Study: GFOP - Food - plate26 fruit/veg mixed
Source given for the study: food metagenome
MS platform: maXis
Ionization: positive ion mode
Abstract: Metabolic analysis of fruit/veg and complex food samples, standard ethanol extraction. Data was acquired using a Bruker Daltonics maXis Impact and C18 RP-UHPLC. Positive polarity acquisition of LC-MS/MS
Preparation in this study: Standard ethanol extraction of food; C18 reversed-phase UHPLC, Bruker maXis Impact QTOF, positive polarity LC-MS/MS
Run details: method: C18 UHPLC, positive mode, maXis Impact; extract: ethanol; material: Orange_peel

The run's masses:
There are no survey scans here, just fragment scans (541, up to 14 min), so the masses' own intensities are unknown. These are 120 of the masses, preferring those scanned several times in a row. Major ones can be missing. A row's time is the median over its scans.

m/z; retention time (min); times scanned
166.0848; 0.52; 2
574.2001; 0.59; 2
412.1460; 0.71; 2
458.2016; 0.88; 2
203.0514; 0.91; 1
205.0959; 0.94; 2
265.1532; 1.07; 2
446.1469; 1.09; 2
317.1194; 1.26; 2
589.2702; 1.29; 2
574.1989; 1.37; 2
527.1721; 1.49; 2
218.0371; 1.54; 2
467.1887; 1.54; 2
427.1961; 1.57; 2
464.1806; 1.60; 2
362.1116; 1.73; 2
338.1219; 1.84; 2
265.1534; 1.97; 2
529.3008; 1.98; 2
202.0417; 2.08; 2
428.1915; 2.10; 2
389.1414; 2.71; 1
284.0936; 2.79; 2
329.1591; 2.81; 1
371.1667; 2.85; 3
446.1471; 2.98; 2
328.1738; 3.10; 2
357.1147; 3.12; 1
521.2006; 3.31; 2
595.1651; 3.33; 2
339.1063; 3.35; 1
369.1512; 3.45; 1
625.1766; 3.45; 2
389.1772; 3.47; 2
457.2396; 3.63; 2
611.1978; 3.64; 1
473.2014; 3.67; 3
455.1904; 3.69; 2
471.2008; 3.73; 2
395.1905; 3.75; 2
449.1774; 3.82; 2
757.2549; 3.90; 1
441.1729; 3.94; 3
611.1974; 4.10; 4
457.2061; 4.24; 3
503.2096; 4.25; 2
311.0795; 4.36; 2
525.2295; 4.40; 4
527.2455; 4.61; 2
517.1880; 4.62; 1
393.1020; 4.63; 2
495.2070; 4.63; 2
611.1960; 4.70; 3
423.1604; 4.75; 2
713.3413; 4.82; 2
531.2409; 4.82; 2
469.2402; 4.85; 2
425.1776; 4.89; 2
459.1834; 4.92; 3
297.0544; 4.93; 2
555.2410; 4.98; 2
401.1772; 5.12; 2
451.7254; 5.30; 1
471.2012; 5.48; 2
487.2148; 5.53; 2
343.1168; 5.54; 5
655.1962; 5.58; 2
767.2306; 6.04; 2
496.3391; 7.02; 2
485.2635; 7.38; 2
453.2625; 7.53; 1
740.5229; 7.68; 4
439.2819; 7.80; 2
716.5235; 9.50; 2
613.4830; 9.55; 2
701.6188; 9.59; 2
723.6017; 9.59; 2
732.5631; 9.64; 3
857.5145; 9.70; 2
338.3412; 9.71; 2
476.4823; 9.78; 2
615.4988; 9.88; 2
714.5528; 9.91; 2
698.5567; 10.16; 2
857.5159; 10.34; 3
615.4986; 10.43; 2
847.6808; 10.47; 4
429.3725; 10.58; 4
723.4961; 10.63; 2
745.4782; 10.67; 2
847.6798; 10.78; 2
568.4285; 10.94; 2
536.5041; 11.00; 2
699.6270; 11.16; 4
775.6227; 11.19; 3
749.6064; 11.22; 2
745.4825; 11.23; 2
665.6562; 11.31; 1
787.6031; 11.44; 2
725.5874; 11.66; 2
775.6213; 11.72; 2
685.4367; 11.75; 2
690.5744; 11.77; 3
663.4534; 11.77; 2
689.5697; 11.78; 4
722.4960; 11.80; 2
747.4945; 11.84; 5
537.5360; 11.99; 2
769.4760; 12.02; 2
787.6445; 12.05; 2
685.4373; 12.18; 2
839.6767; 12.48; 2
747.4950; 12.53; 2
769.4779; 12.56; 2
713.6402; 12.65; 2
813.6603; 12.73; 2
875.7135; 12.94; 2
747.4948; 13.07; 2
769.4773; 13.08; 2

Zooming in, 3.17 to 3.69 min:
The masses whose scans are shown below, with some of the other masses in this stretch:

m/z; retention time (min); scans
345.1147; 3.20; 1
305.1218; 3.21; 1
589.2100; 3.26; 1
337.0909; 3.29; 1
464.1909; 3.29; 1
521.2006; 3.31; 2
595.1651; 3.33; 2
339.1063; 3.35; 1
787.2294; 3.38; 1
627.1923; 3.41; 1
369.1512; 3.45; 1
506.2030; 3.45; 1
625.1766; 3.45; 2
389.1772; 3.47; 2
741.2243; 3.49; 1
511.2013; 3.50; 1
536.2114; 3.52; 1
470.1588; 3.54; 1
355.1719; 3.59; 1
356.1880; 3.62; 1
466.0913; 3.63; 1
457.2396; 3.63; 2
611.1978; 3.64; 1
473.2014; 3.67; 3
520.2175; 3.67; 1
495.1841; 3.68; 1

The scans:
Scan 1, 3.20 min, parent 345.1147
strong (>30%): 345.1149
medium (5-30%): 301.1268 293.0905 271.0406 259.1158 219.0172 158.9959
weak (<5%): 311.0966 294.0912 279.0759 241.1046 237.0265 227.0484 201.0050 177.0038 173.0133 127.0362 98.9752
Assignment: Ion C13H22NaO9+, likely [M+Na]+ of C13H22O9; structure open.

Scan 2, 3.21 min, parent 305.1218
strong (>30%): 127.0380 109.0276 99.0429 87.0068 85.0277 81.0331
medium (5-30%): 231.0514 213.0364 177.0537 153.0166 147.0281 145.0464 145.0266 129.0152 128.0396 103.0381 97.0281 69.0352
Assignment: The ion is C13H21O8+.
Assigned peaks:
- 177.0537 = C10H9O3+
- 153.0166 = C7H5O4+
- 147.0281 = C5H7O5+
- 145.0266 = C9H5O2+
- 127.0380 = C6H7O3+
- 109.0276 = C6H5O2+
- 103.0381 = C4H7O3+
- 99.0429 = C5H7O2+
- 97.0281 = C5H5O2+
- 87.0068 = C3H3O3+
- 85.0277 = C4H5O2+
- 81.0331 = C5H5O+

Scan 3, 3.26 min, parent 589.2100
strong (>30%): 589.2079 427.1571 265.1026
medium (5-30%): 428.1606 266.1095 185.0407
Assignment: Ion C24H38NaO15+, likely [M+Na]+ of C24H38O15; structure open.
Ranked candidates for C24H38O15 [M+Na]+:
- 14% CC(=CC=CCC(C)C(O)CC(=O)OC1OC(CO)C(O)C(O)C1O)C(=O)OC1OC(CO)C(O)C(O)C1O (in silico)
- 6% CC(=CC=CCC(C)C(O)CC(=O)O)C(=O)OCC1OC(OC2(CO)OC(CO)C(O)C2O)C(O)C(O)C1O
- 80% not listed
Assigned peaks:
- 589.2079 = precursor
- 265.1026 = C12H18NaO5+
- 185.0407 = C6H10NaO5+

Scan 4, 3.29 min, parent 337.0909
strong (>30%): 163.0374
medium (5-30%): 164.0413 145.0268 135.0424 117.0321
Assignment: Ion C16H17O8+, likely [M+H]+ of C16H16O8; structure open. Likely class: Cinnamic acids and derivatives.
Ranked candidates for C16H16O8 [M+H]+:
- 14% Dactylifric acid, O=C(C=Cc1ccc(O)c(O)c1)OC1C=C(C(=O)O)CC(O)C1O
- 9% 3-Caffeoylquinic acid lactone, O=C(C=Cc1ccc(O)c(O)c1)OC1CC2(O)CC(OC2=O)C1O
- 7% 4-o-caffeoylshikimic acid, O=C(C=Cc1ccc(O)c(O)c1)OC1C(O)C=C(C(=O)O)CC1O
- 5% O=C(C=Cc1ccc(O)c(O)c1)OC12CC(O)C(O)C(C1)OC2=O
- 65% not listed
Assigned peaks:
- 163.0374 = C9H7O3+
- 145.0268 = C9H5O2+
- 135.0424 = C8H7O2+
- 117.0321 = C8H5O+

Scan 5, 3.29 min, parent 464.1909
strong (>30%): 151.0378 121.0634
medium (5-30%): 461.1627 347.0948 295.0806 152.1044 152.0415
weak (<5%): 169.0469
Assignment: Not annotated.

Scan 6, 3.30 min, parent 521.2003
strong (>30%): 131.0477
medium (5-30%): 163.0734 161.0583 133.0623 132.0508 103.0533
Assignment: The ion is C26H33O11+.
Assigned peaks:
- 163.0734 = C10H11O2+
- 161.0583 = C10H9O2+
- 133.0623 = C9H9O+
- 131.0477 = C9H7O+
- 103.0533 = C8H7+

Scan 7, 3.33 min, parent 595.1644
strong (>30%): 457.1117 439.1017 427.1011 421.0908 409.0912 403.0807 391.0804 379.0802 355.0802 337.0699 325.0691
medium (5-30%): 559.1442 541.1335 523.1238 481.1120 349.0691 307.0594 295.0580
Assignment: Vicenin 2, C27H30O15, [M+H]+, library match (level 2). SMILES O=c1cc(-c2ccc(O)cc2)oc2c(C3OC(CO)C(O)C(O)C3O)c(O)c(C3OC(CO)C(O)C(O)C3O)c(O)c12 Could also be 5,7-dihydroxy-3-(4-hydroxyphenyl)-6,8-bis[3,4,5-trihydroxy-6-(hydroxymethyl)oxan-2-yl]chromen-4-one (O=c1c(-c2ccc(O)cc2)coc2c(C3OC(CO)C(O)C(O)C3O)c(O)c(C3OC(CO)C(O)C(O)C3O)c(O)c12).
Assigned peaks:
- 559.1442 = C27H27O13+ loss of 2 H2O
- 541.1335 = C27H25O12+ loss of 3 H2O
- 523.1238 = C27H23O11+
- 439.1017 = C16H23O14+
- 421.0908 = C16H21O13+
- 409.0912 = C15H21O13+
- 403.0807 = C16H19O12+
- 391.0804 = C15H19O12+
- 379.0802 = C14H19O12+
- 355.0802 = C19H15O7+
- 337.0699 = C19H13O6+
- 325.0691 = C18H13O6+
- 307.0594 = C18H11O5+
- 295.0580 = C17H11O5+

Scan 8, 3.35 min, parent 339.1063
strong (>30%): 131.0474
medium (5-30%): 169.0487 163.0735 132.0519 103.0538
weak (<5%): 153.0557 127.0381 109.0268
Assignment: The ion is C16H19O8+. This scan alone may not settle the call.
Assigned peaks:
- 169.0487 = C8H9O4+
- 163.0735 = C10H11O2+
- 131.0474 = C9H7O+
- 127.0381 = C6H7O3+
- 109.0268 = C6H5O2+
- 103.0538 = C8H7+

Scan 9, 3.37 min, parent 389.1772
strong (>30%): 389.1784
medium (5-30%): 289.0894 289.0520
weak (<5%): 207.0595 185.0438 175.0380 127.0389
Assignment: Candidate ion formulas, none certain: C16H30NaO9+ 0.45.

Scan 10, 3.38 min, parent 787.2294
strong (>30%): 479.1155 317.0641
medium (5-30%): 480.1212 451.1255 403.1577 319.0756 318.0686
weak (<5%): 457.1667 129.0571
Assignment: The ion is C34H43O21+.
Ranked candidates:
- 12% COc1cc(-c2oc3cc(OC4OC(COC5OC(C)C(O)C(O)C5O)C(O)C(O)C4O)cc(O)c3c(=O)c2OC2OC(CO)C(O)C(O)C2O)ccc1O as [M+H]+
- 8% COc1cc(-c2oc3cc(OC4OC(CO)C(O)C(O)C4O)cc(O)c3c(=O)c2OC2OC(COC3OC(C)C(O)C(O)C3O)C(O)C(O)C2O)ccc1O as [M+H]+
- 7% COc1ccc(-c2oc3cc(OC4OC(CO)C(O)C(O)C4O)cc(O)c3c(=O)c2OC2OC(COC3OC(C)C(O)C(O)C3O)C(O)C(O)C2O)cc1O as [M+H]+
- 7% COc1cc(-c2[o+]c3cc(O)cc(OC4OC(CO)C(O)C(O)C4O)c3cc2OC2OC(COC3OC(C)C(O)C(O)C3O)C(O)C(O)C2O)cc(O)c1O as [M]+
- 66% not listed
Assigned peaks:
- 457.1667 = C21H29O11+
- 451.1255 = C14H27O16+
- 403.1577 = C18H27O10+
- 317.0641 = C16H13O7+

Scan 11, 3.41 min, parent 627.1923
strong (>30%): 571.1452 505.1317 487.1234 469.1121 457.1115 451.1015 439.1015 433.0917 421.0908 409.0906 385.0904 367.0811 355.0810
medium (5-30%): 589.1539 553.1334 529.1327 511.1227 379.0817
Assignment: Ion C28H35O16+, likely [M+H]+ of C28H34O16; structure open. This scan alone may not settle the call.
Ranked candidates for C28H34O16 [M+H]+:
- 20% COc1ccc(C2Oc3cc(OC4OC(CO)C(O)C(O)C4OC4OC(C)C(O)C(O)C4O)cc(O)c3C(=O)C2O)cc1O
- 7% COc1cc(C2Oc3cc(O)cc(O)c3C(=O)C2OC2OC(COC3OC(C)C(O)C(O)C3O)C(O)C(O)C2O)ccc1O
- 73% not listed
Assigned peaks:
- 529.1327 = C26H25O12+
- 505.1317 = C24H25O12+
- 487.1234 = C17H27O16+
- 469.1121 = C17H25O15+
- 457.1115 = C16H25O15+
- 451.1015 = C17H23O14+
- 439.1015 = C16H23O14+
- 433.0917 = C17H21O13+
- 421.0908 = C16H21O13+
- 409.0906 = C15H21O13+
- 379.0817 = C14H19O12+
- 367.0811 = C13H19O12+

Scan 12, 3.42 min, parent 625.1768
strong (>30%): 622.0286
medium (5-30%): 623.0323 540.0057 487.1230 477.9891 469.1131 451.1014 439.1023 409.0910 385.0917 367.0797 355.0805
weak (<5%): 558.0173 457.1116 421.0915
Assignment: The ion is C28H33O16+. Much of the strong signal is not assigned to this ion.

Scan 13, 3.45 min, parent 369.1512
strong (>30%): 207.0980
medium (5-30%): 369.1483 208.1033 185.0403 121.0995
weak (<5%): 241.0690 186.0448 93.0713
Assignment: The ion is C16H26NaO8+.
Assigned peaks:
- 369.1483 = precursor
- 241.0690 = C11H13O6+
- 207.0980 = C10H16NaO3+
- 185.0403 = C6H10NaO5+
- 121.0995 = C9H13+

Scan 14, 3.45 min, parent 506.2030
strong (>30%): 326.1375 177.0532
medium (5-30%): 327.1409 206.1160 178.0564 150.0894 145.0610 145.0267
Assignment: Ion C25H32NO10+, likely [M+H]+ of C25H31NO10; structure open.
Assigned peaks:
- 326.1375 = C19H20NO4+
- 206.1160 = C12H16NO2+
- 177.0532 = C10H9O3+
- 150.0894 = C9H12NO+
- 145.0267 = C9H5O2+

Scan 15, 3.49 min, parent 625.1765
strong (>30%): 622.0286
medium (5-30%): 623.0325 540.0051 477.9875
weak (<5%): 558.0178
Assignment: The ion is C28H33O16+. Much of the strong signal is not assigned to this ion.

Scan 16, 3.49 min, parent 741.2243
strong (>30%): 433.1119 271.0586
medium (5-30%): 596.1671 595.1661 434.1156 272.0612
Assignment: Ion C33H41O19+, likely [M+H]+ of C33H40O19; structure open.
Assigned peaks:
- 595.1661 = C27H31O15+
- 271.0586 = C15H11O5+

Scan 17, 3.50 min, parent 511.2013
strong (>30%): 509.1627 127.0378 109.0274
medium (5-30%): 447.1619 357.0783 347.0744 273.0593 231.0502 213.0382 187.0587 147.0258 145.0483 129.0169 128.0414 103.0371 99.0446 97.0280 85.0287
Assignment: Ion C21H35O14+, likely [M+H]+ of C21H34O14; structure open.
Assigned peaks:
- 273.0593 = C11H13O8+
- 231.0502 = C9H11O7+
- 213.0382 = C9H9O6+
- 187.0587 = C8H11O5+
- 145.0483 = C6H9O4+
- 129.0169 = C5H5O4+
- 127.0378 = C6H7O3+
- 109.0274 = C6H5O2+
- 103.0371 = C4H7O3+
- 99.0446 = C5H7O2+
- 97.0280 = C5H5O2+
- 85.0287 = C4H5O2+

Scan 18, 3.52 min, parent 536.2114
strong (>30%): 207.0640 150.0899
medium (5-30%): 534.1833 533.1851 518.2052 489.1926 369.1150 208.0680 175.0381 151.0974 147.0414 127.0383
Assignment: The ion is C26H34NO11+.
Assigned peaks:
- 369.1150 = C17H21O9+
- 207.0640 = C11H11O4+
- 175.0381 = C10H7O3+
- 150.0899 = C9H12NO+
- 147.0414 = C9H7O2+
- 127.0383 = C6H7O3+

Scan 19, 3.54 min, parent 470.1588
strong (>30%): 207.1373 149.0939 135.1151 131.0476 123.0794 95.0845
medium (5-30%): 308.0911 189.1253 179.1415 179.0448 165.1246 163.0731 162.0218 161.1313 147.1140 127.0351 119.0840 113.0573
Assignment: Low-mass fragments fit 161.1313 C12H17+.

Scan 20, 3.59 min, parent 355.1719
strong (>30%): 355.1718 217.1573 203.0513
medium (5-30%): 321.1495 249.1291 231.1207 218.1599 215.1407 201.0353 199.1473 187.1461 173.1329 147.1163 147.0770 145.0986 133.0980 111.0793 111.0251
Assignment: Ion C16H28NaO7+, likely [M+Na]+ of C16H28O7; structure open.
Assigned peaks:
- 355.1718 = precursor
- 249.1291 = C11H21O6+
- 217.1573 = C15H21O+
- 201.0353 = C6H10NaO6+
- 199.1473 = C15H19+
- 187.1461 = C14H19+
- 147.1163 = C11H15+
- 147.0770 = C8H12NaO+
- 111.0793 = C7H11O+

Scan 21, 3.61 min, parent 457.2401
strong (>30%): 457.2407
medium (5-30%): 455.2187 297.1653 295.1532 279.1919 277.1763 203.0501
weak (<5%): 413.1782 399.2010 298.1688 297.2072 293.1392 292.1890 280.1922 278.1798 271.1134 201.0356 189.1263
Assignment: Ion C21H38NaO9+, likely [M+Na]+ of C21H38O9; structure open. This scan alone may not settle the call.
Assigned peaks:
- 457.2407 = precursor
- 413.1782 = C18H30NaO9+ loss of C3H8
- 277.1763 = C15H26NaO3+
- 203.0501 = C6H12NaO6+
- 189.1263 = C13H17O+

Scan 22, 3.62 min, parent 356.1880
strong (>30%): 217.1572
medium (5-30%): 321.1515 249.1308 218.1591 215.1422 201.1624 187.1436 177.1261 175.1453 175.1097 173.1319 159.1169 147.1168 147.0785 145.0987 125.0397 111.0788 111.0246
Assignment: The ion is C18H30NO4S+.
Assigned peaks:
- 321.1515 = C18H25O3S+ loss of H2O + NH3
- 249.1308 = C15H21OS+
- 217.1572 = C15H21O+
- 215.1422 = C15H19O+
- 201.1624 = C15H21+
- 177.1261 = C12H17O+
- 175.1453 = C13H19+
- 175.1097 = C12H15O+
- 173.1319 = C13H17+
- 159.1169 = C12H15+
- 147.1168 = C11H15+
- 147.0785 = C10H11O+
- 145.0987 = C11H13+
- 125.0397 = C7H9S+
- 111.0788 = C7H11O+
- 111.0246 = C6H7S+

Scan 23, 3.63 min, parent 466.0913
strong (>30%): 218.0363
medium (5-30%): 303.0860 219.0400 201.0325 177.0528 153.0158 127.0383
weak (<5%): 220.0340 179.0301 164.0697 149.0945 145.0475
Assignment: Candidate ion formulas, none certain: C22H21NNaO7S+ 0.10.

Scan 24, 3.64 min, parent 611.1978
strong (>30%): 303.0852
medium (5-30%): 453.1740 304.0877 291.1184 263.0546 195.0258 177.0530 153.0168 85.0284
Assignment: Tentatively Hesperidin, COc1ccc(C2CC(=O)c3c(O)cc(OC4OC(COC5OC(C)C(O)C(O)C5O)C(O)C(O)C4O)cc3O2)cc1O or a related isomer (C28H34O15, [M+H]+).
Assigned peaks:
- 303.0852 = C16H15O6+
- 291.1184 = C16H19O5+
- 263.0546 = C13H11O6+
- 195.0258 = C9H7O5+
- 177.0530 = C10H9O3+
- 153.0168 = C7H5O4+
- 85.0284 = C4H5O2+

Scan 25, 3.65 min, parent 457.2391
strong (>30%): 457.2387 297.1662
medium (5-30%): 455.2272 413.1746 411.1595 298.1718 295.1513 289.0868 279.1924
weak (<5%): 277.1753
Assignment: Ion C21H38NaO9+, likely [M+Na]+ of C21H38O9; structure open. This scan alone may not settle the call.
Assigned peaks:
- 457.2387 = precursor
- 413.1746 = C18H30NaO9+ loss of C3H8
- 295.1513 = C14H24NaO5+
- 277.1753 = C15H26NaO3+

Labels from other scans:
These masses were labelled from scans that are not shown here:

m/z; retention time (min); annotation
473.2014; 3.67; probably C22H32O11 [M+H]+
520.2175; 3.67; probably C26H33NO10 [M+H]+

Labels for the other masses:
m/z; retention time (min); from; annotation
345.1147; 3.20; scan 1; probably C13H22O9 [M+Na]+
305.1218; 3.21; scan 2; C13H21O8+
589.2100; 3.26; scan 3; probably C24H38O15 [M+Na]+
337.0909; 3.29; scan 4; probably C16H16O8 [M+H]+
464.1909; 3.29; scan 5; unknown
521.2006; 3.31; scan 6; C26H33O11+
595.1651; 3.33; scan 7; putatively Vicenin 2 or an isomer, C27H30O15 [M+H]+
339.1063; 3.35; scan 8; probably C16H19O8+
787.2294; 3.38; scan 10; C34H43O21+
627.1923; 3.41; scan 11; probably C28H34O16 [M+H]+
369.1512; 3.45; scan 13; C16H26NaO8+
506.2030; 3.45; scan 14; probably C25H31NO10 [M+H]+
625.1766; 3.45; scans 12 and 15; probably C28H33O16+ (the spectrum may be mixed)
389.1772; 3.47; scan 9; unknown
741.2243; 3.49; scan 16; probably C33H40O19 [M+H]+
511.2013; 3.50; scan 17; probably C21H34O14 [M+H]+
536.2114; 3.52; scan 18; C26H34NO11+
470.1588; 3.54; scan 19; unknown
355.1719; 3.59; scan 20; probably C16H28O7 [M+Na]+
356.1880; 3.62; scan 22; C18H30NO4S+
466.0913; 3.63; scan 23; unknown
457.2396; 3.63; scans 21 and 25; probably C21H38O9 [M+Na]+
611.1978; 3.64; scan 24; tentatively Hesperidin or an isomer, C28H34O15 [M+H]+
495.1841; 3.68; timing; probably [M+Na]+ of the molecule that gives 473.2014 (C22H32O11)

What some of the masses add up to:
- At 3.67 min, 2 masses probably come from one molecule, C22H32O11: 473.2014 [M+H]+ and 495.1841 [M+Na]+.